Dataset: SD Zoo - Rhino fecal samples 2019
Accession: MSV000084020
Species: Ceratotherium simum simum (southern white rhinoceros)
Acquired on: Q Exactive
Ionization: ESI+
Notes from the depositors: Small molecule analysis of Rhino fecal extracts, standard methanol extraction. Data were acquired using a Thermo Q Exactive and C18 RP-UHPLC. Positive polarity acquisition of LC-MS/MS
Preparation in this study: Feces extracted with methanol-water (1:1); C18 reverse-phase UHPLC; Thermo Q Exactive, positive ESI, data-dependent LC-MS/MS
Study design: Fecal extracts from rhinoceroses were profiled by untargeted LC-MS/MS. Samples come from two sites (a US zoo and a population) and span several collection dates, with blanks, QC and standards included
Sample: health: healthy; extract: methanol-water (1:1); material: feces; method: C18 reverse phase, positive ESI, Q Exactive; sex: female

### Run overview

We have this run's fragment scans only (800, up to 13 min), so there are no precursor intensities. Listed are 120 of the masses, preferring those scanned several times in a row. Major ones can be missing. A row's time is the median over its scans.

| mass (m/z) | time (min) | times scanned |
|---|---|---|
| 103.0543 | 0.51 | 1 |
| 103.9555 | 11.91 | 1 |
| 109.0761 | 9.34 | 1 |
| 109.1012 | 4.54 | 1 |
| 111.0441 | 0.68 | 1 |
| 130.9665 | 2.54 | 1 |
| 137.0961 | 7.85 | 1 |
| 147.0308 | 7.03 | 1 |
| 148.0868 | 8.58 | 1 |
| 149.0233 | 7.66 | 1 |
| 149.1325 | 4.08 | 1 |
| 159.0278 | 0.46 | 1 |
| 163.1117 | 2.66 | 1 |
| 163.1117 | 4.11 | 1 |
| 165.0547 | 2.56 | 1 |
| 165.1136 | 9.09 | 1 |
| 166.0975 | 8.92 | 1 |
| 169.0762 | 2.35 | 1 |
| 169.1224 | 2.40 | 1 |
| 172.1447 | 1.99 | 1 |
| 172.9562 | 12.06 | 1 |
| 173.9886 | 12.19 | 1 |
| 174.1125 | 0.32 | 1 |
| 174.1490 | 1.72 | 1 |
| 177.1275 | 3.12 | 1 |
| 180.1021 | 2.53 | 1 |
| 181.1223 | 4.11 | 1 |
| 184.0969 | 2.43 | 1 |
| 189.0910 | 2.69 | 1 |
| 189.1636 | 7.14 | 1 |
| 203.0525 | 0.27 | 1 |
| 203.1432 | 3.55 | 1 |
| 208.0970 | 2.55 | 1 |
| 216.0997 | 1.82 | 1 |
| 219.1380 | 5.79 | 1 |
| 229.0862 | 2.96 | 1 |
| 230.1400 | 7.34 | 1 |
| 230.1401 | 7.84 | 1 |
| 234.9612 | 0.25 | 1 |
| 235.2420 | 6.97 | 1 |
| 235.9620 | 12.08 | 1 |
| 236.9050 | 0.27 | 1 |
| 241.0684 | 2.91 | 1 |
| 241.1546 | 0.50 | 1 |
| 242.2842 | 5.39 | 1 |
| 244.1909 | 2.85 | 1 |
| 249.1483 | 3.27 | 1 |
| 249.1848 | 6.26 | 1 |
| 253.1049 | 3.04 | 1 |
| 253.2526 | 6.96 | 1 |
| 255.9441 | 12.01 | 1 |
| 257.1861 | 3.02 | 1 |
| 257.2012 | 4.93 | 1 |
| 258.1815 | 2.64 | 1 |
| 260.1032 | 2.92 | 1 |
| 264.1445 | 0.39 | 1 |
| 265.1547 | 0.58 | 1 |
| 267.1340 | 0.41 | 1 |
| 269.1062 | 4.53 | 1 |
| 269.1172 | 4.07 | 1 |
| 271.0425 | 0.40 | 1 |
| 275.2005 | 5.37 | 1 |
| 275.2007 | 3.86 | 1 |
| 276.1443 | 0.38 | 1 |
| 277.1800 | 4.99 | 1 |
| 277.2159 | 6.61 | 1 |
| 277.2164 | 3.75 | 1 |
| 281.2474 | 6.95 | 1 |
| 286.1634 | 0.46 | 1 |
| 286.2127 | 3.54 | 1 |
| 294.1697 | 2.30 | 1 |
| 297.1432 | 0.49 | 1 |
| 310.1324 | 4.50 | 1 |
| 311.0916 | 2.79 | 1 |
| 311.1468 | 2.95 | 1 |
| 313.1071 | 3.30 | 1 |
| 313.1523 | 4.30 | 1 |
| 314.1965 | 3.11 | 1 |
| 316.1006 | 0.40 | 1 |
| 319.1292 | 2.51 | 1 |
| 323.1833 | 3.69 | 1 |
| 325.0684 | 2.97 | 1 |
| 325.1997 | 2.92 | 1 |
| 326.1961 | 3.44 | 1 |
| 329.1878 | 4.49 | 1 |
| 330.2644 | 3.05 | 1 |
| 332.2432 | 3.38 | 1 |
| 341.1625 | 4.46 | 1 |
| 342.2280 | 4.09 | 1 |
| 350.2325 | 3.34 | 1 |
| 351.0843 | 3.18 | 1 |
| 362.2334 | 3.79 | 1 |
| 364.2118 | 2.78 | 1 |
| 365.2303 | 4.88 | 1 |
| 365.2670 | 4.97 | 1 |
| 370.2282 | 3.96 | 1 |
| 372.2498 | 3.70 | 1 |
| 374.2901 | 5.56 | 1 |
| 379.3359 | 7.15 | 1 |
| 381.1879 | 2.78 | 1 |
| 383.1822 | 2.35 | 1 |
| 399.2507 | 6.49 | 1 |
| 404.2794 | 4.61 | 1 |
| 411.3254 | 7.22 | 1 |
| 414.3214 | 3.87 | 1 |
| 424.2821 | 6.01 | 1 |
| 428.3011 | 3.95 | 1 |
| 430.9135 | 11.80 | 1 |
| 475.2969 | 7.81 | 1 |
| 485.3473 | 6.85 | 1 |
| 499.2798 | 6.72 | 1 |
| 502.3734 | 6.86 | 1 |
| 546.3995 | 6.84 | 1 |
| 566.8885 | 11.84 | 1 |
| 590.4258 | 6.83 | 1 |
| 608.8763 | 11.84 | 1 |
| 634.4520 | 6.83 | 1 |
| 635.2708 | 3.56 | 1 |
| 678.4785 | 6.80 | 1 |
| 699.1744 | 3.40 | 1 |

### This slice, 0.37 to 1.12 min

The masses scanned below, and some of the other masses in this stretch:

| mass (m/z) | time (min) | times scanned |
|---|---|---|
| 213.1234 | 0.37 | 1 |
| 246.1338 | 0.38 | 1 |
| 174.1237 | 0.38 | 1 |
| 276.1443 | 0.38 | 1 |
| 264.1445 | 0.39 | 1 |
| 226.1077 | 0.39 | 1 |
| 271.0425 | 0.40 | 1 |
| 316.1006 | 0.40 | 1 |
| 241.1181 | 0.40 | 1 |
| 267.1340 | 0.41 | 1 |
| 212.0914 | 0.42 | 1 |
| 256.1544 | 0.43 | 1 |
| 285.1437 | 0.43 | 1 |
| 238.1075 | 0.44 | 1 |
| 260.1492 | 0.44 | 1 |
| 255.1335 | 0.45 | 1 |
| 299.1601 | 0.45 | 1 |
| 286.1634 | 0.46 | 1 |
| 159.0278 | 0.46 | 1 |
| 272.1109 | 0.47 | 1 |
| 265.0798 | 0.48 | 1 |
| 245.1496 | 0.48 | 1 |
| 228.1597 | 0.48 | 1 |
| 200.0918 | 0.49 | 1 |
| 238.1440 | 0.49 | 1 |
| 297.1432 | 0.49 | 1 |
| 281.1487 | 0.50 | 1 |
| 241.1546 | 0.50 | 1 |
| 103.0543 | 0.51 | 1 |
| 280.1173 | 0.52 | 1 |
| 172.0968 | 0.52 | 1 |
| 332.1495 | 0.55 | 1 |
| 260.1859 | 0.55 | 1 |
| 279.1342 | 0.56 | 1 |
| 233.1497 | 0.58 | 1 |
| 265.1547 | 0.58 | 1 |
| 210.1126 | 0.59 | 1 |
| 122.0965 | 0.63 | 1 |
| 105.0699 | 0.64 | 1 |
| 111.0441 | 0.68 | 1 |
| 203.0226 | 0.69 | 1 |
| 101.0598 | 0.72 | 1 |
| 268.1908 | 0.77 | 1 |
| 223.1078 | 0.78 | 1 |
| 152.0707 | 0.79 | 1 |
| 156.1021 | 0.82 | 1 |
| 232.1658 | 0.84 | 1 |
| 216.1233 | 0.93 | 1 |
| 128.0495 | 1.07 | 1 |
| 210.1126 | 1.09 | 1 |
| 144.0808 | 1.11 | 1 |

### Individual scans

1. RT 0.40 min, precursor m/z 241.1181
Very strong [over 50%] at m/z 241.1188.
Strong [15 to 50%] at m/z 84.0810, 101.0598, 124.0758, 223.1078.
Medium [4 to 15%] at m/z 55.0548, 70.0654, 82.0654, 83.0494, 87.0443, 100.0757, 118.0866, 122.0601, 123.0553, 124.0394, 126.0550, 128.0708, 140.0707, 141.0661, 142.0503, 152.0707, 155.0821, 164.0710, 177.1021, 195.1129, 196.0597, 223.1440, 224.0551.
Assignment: Ion formula probably C11H17N2O4+.

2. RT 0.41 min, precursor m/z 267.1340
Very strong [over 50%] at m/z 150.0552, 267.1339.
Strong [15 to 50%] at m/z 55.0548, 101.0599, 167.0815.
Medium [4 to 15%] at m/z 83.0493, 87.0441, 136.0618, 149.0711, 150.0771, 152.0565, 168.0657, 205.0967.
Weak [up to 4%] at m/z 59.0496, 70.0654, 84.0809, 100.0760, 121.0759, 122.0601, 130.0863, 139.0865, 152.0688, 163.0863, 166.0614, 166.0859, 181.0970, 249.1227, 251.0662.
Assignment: Ion formula C13H19N2O4+; adduct and structure open. This ion alone may not settle the call.

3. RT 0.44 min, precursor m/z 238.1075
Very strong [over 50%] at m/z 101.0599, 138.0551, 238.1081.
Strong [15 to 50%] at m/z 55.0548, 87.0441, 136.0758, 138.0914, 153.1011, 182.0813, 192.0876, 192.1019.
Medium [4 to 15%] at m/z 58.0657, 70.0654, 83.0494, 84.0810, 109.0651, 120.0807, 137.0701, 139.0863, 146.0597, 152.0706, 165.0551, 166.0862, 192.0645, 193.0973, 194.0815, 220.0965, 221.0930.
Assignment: Ion formula C12H16NO4+; adduct and structure open.

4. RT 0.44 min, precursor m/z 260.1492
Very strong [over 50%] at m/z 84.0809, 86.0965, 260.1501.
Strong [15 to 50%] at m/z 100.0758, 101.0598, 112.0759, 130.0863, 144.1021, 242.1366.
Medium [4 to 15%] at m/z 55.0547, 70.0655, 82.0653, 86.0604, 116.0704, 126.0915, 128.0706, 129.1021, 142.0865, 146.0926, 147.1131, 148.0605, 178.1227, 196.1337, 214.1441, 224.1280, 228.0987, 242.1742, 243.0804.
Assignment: Ion C12H22NO5+, likely [M+H]+ of C12H21NO5; structure open.

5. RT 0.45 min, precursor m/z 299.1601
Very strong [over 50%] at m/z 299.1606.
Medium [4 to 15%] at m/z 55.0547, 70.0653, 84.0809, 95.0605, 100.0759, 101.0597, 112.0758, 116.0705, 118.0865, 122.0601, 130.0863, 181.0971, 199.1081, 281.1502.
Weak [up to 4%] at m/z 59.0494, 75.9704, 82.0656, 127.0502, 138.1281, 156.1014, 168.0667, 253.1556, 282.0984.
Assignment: Ion formula C14H23N2O5+; adduct and structure open.

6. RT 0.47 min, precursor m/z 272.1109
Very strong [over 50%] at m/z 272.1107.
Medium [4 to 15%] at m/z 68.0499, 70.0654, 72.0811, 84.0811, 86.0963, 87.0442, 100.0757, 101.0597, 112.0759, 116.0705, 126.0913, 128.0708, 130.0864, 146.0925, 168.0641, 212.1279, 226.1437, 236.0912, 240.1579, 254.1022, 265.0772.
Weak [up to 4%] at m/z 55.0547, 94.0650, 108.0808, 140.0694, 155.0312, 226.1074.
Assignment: Mass differences fit C5H8O4 to 140.0694. Ion formula probably C10H19NNaO6+. This ion alone may not settle the call.

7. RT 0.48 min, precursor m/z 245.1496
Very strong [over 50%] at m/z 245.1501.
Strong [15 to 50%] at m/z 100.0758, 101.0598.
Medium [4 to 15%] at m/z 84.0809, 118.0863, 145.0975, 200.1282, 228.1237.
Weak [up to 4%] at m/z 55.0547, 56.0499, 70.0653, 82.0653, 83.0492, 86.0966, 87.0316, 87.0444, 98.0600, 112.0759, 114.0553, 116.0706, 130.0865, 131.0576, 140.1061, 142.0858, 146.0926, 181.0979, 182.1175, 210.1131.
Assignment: Ion formula C11H21N2O4+; adduct and structure open. Class: Carboxylic acids and derivatives.

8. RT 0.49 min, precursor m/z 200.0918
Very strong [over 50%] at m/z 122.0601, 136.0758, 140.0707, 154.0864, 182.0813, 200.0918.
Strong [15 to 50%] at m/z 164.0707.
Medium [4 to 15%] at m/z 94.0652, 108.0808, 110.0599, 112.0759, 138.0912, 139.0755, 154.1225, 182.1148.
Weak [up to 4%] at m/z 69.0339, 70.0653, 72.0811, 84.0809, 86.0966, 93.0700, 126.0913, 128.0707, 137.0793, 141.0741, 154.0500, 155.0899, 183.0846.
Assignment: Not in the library, but it fragments like Hydroxyphenyllactic acid (O=C(O)C(O)Cc1ccc(O)cc1) offset by +17.0265 = +H3N. (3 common, 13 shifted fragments) That gives C9H14NO4+. The link is tentative.

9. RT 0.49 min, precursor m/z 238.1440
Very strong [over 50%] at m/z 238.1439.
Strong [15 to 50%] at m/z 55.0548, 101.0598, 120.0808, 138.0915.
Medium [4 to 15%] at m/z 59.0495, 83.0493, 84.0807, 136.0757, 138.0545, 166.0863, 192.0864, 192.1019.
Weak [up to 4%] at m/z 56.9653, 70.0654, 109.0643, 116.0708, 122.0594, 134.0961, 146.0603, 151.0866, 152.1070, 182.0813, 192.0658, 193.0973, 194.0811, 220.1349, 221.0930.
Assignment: Ion formula C13H20NO3+; adduct and structure open.
Possible structures for C13H19NO3 [M+H]+ (probability):
7-Angelylretronecine, CC=C(C)C(=O)OC1CCN2CC=C(CO)C12 0.38
CC=C(C)C(=O)OCC1=CCN2CCC(O)C12 0.07
CC=C(C)C(=O)OCC1=CCN2CC(O)CC12 0.06
CC=C(C)C(=O)OC1CC2C(CO)=CCN2C1 0.05
other 0.44

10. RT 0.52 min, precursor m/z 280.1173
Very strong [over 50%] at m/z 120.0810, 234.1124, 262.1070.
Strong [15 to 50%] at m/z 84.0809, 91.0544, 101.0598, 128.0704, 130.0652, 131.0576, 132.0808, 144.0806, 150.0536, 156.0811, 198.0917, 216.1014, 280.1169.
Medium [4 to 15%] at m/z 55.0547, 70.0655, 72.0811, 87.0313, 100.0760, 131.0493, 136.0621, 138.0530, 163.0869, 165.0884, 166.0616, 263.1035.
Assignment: Ion formula C14H18NO5+; adduct and structure open.

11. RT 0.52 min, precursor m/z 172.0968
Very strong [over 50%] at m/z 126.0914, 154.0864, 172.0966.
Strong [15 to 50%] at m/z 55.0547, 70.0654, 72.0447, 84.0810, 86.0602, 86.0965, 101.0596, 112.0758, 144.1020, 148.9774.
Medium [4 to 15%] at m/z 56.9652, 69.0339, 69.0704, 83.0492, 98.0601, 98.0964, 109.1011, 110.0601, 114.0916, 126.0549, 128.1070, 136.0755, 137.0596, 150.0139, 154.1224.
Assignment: Ion C8H14NO3+, likely [M+H]+ of C8H13NO3; structure open.

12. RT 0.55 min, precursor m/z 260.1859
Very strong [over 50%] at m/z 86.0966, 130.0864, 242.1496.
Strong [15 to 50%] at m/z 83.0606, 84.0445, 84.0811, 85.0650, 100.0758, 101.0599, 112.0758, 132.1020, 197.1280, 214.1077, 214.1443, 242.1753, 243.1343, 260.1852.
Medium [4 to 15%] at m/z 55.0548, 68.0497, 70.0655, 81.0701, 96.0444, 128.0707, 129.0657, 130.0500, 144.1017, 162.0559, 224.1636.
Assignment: Mass differences fit H2O to 242.1753, C2H6O to 214.1443. Ion formula probably C13H26NO4+.

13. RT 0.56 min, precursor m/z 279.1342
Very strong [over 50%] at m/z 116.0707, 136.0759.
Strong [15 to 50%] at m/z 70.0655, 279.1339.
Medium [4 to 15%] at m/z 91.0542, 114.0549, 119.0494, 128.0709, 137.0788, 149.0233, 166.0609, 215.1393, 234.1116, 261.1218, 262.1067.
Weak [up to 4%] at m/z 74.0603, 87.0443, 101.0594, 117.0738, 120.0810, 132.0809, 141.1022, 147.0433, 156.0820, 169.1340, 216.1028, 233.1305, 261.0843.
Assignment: Neutral formula C14H18N2O4 ([M+H]+); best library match tyrosyl-proline, SMILES NC(Cc1ccc(O)cc1)C(=O)N1CCCC1C(=O)O.

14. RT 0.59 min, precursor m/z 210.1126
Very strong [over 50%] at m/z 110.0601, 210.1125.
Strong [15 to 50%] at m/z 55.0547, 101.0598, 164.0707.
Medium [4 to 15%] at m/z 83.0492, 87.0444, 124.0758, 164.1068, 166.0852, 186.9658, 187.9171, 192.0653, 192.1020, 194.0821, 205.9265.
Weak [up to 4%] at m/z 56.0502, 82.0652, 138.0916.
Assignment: Ion C11H16NO3+, likely [M+H]+ of C11H15NO3; structure open.

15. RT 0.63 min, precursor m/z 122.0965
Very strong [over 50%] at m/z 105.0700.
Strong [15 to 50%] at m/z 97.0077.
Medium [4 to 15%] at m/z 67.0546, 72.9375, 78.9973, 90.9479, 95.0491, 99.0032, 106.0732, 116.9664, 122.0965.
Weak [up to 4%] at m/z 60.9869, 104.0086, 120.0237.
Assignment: Ion formula C8H12N+; adduct and structure open.

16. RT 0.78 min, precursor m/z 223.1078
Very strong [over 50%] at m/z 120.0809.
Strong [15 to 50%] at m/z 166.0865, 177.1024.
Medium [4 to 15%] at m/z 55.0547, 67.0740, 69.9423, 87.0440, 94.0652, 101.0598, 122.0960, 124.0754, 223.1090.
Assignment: [M+H]+ of C11H14N2O3: Glycyl-phenylalanine, NCC(=O)NC(Cc1ccccc1)C(=O)O, or an isomer much like it.

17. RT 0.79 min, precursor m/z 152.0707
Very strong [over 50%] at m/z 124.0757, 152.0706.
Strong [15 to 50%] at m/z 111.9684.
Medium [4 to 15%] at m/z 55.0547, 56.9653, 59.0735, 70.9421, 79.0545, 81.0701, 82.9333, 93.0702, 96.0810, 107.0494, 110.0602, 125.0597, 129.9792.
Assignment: Ion formula C8H10NO2+; adduct and structure open.
Possible structures for C8H9NO2 [M+H]+ (probability):
4,5,6,7-tetrahydroisoindole-1,3-dione, O=C1NC(=O)C2=C1CCCC2 0.19
other 0.81

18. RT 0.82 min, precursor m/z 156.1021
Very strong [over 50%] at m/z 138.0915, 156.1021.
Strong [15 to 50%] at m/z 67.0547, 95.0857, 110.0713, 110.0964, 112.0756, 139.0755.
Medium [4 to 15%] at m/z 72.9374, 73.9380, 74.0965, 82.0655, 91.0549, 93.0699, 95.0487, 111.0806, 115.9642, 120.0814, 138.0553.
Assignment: Ion formula C8H14NO2+; adduct and structure open.

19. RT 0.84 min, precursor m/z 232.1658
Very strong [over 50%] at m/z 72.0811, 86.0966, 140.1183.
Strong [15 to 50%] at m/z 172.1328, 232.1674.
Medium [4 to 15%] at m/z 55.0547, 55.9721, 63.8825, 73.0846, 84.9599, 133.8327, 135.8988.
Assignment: Ion C10H22N3O3+, likely [M+H]+ of C10H21N3O3; structure open.

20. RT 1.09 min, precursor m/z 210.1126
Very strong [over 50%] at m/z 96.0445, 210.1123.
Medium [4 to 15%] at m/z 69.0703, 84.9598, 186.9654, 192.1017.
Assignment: Ion C11H16NO3+, likely [M+H]+ of C11H15NO3; structure open.
Possible structures for C11H15NO3 [M+H]+ (probability):
6-(4-oxo-1-pyridinyl)hexanoic acid, O=C(O)CCCCCn1ccc(=O)cc1 0.43
6-pyridin-3-yloxyhexanoic acid, O=C(O)CCCCCOc1cccnc1 0.09
other 0.48

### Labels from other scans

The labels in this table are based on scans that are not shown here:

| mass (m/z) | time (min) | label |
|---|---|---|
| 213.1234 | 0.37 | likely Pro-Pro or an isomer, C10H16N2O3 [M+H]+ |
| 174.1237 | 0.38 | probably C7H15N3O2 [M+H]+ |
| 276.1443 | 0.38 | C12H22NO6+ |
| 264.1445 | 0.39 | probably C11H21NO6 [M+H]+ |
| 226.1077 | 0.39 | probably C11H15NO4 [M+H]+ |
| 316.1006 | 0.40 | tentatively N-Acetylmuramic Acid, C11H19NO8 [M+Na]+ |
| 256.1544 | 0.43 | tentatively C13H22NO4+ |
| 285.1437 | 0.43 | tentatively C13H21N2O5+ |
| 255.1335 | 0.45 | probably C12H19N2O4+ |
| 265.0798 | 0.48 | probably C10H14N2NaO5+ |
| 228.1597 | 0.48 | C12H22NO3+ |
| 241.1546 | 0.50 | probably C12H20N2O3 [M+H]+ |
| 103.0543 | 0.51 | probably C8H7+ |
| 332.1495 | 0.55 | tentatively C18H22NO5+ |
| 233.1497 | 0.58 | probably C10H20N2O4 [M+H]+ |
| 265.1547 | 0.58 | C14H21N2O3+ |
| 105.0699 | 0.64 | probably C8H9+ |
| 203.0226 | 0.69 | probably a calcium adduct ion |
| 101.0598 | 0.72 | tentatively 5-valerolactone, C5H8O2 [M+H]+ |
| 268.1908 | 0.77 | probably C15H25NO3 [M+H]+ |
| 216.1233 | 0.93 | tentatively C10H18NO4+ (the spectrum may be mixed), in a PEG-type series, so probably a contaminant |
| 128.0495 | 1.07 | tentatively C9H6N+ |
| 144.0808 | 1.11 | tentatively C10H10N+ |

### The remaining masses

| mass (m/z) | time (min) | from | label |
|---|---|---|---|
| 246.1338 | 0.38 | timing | probably [M+H-H2O]+ of the molecule that gives 264.1445 (C11H21NO6) |
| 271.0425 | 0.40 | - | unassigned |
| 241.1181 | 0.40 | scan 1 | tentatively C11H17N2O4+ |
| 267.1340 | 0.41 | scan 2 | probably C13H19N2O4+ |
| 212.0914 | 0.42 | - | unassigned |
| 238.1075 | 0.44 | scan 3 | C12H16NO4+ |
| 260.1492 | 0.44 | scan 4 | probably C12H21NO5 [M+H]+, in a PEG-type series, so probably a contaminant |
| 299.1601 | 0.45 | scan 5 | C14H23N2O5+ |
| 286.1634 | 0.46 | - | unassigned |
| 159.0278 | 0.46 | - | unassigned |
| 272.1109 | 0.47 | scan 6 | tentatively C10H19NNaO6+ |
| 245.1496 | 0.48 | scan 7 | C11H21N2O4+ |
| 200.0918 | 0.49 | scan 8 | C9H14NO4+ |
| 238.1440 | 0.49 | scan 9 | C13H20NO3+ |
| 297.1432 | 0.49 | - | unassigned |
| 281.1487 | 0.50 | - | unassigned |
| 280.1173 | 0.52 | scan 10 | C14H18NO5+ |
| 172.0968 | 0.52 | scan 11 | probably C8H13NO3 [M+H]+, in a PEG-type series, so probably a contaminant |
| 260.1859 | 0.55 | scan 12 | tentatively C13H26NO4+ |
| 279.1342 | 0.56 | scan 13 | putatively tyrosyl-proline, C14H18N2O4 [M+H]+ |
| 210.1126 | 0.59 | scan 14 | probably C11H15NO3 [M+H]+ |
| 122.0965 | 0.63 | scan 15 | C8H12N+ |
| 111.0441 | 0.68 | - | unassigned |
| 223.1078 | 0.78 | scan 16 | Glycyl-phenylalanine or an isomer, C11H14N2O3 [M+H]+ |
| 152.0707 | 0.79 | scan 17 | C8H10NO2+ |
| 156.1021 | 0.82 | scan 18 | C8H14NO2+ |
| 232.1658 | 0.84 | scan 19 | probably C10H21N3O3 [M+H]+ |
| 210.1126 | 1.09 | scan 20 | probably C11H15NO3 [M+H]+ |

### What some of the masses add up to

- At 0.39 min, 2 masses probably come from one molecule, C11H21NO6: 264.1445 [M+H]+ and 246.1338 [M+H-H2O]+.